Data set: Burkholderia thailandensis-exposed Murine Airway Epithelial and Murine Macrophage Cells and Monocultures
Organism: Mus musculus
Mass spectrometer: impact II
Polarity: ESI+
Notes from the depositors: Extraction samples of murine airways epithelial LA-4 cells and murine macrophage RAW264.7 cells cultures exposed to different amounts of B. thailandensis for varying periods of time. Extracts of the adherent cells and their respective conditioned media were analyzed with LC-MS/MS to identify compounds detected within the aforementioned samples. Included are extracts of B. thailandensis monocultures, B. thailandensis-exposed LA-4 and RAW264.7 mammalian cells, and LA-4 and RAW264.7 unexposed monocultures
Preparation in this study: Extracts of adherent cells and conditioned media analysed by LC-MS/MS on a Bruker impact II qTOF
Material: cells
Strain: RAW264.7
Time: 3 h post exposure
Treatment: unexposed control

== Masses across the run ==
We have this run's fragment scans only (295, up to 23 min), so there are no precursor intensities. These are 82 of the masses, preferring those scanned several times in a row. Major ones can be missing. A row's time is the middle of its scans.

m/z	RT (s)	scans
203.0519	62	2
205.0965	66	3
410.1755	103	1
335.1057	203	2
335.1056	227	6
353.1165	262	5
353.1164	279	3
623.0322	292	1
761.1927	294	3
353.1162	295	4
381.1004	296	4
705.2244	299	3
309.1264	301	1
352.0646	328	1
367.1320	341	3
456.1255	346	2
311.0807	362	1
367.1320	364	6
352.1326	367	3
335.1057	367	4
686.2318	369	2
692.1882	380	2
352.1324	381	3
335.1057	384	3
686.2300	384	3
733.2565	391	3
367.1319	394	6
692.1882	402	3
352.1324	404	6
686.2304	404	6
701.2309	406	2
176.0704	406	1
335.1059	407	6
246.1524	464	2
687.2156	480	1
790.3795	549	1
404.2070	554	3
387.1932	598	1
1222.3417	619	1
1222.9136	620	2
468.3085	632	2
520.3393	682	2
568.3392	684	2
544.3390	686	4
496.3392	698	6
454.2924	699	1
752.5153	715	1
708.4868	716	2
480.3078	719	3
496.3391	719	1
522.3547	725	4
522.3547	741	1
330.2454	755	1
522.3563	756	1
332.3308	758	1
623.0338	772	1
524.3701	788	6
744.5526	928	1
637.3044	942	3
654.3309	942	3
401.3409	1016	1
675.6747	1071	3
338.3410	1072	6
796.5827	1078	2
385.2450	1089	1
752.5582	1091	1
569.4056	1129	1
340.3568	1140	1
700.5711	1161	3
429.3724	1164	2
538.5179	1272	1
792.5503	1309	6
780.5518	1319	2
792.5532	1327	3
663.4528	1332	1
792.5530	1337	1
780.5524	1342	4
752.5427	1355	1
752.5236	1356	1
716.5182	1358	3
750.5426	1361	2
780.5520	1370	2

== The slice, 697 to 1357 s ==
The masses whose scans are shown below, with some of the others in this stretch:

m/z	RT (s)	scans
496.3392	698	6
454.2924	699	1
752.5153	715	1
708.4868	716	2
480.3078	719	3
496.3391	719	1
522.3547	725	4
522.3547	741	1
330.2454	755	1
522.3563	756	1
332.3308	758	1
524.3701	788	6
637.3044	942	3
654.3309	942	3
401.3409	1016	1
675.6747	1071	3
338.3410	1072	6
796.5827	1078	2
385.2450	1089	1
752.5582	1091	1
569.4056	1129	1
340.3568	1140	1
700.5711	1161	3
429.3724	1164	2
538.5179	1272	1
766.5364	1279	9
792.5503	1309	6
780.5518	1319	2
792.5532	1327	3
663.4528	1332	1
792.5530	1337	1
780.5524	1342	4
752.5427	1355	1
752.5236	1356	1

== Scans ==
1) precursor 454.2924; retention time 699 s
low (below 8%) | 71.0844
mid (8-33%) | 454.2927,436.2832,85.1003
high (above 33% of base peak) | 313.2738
Ion formula C21H45NO7P+; adduct and structure open.

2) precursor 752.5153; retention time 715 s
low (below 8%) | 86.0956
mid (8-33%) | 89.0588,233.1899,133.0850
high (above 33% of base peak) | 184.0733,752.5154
Low-mass fragments fit 133.0850 C6H13O3+, 89.0588 C4H9O2+. No formula scored well. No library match.

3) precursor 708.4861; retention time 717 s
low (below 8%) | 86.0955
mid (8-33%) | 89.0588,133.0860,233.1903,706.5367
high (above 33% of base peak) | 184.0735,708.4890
Low-mass fragments fit 89.0588 C4H9O2+, 86.0955 C5H12N+. No formula scored well. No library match.

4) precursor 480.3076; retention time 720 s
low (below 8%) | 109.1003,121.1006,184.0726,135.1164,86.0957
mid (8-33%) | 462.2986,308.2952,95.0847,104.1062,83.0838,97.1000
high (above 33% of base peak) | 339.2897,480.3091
Low-mass fragments fit 135.1164 C10H15+, 121.1006 C9H13+, 109.1003 C8H13+, 104.1062 C5H14NO+, 97.1000 C7H13+, 95.0847 C7H11+. Candidate ion formulas, none certain: C28H43NNaO4+, score 0.11. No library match.

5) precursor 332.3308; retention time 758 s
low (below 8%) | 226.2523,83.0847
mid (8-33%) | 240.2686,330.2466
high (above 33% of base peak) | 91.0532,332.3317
Low-mass fragments fit 91.0532 C7H7+. Candidate ion formulas, none certain: C23H42N+, score 0.49. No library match.

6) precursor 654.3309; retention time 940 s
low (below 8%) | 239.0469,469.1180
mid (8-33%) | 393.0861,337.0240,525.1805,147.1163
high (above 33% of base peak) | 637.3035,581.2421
Best ion formula, uncertain: C33H54NO8P2+.

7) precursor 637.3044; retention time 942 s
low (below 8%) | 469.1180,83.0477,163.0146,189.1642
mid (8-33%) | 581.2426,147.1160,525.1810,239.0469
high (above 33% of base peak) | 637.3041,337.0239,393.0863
Best ion formula, uncertain: C33H51O8P2+. Another ion of the same compound would help confirm this.

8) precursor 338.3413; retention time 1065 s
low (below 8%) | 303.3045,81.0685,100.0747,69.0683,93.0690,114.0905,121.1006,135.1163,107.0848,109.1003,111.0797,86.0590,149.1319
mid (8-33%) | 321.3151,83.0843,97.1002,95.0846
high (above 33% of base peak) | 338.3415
Low-mass fragments fit 135.1163 C10H15+, 121.1006 C9H13+, 114.0905 C6H12NO+, 111.0797 C7H11O+, 109.1003 C8H13+, 107.0848 C8H11+, 100.0747 C5H10NO+, 97.1002 C7H13+, 95.0846 C7H11+, 93.0690 C7H9+, 86.0590 C4H8NO+, 83.0843 C6H11+. No formula scored well. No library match.

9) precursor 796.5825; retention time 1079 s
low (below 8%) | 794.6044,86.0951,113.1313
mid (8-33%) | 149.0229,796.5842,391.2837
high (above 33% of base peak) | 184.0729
Best ion formula, uncertain: C45H83NO8P+. A better scan would help confirm this.
Annotated peaks: m/z 796.5842 C45H83NO8P+ precursor; m/z 391.2837 C27H37NO+•; m/z 149.0229 C8H5O3+

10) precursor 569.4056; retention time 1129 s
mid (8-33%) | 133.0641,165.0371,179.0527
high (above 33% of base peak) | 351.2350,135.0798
Best ion formula, uncertain: C33H61O3S2+.
Possible structures for C33H60O3S2 [M+H]+ (probability): Cc1cc(CSCCCCCCCCCCCCO)cc(CSCCCCCCCCCCCCO)c1O (in silico): 0.14; other: 0.86
Annotated peaks: m/z 351.2350 C18H39O2S2+; m/z 135.0798 C9H11O+; m/z 133.0641 C9H9O+

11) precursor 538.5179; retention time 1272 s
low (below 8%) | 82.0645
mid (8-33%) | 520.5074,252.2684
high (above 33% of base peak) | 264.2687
Best ion formula, uncertain: C34H68NO3+. The call may need more than this one scan.

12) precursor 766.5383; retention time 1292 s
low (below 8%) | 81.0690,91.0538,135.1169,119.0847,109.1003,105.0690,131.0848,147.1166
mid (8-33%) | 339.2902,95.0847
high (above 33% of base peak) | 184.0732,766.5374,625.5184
Ion formula C43H77NO8P+; adduct and structure open.

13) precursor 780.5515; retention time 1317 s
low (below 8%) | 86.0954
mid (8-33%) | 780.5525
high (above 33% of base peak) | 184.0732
Best ion formula, uncertain: C44H79NO8P+.

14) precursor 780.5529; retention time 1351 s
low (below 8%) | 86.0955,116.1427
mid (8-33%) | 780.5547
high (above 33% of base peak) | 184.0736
Probably PC 36:5, C44H78NO8P, as [M+H]+.
Annotated peaks: m/z 780.5547 C44H79NO8P+ precursor; m/z 86.0955 C5H12N+

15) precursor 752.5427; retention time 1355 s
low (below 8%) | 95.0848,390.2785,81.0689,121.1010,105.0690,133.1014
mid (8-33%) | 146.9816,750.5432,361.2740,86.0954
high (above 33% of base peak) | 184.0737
Low-mass fragments fit 95.0848 C7H11+, 86.0954 C5H12N+, 81.0689 C6H9+. No formula scored well. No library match.

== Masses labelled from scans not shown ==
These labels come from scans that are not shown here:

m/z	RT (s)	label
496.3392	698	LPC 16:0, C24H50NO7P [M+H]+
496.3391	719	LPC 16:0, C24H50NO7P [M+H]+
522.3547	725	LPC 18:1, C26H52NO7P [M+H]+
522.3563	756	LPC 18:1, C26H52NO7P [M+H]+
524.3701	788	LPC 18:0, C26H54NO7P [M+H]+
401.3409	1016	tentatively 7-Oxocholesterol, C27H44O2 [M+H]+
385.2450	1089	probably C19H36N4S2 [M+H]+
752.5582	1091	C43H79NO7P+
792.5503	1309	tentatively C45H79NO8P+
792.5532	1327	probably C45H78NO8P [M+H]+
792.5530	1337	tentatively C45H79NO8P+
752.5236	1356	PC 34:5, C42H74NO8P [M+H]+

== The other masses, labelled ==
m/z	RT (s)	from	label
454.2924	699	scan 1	probably C21H45NO7P+
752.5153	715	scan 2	no label
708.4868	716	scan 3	no label
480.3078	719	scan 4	no label
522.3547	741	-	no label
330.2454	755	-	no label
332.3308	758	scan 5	no label
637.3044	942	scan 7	tentatively C33H51O8P2+
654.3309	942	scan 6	tentatively C33H54NO8P2+
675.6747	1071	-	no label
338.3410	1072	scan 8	no label
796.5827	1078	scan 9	tentatively C45H83NO8P+
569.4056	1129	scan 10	tentatively C33H61O3S2+
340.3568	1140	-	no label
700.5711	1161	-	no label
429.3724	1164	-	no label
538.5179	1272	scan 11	tentatively C34H68NO3+
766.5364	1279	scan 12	probably C43H77NO8P+
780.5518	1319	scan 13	tentatively C44H79NO8P+
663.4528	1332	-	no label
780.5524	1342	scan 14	likely PC 36:5, C44H78NO8P [M+H]+
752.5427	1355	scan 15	no label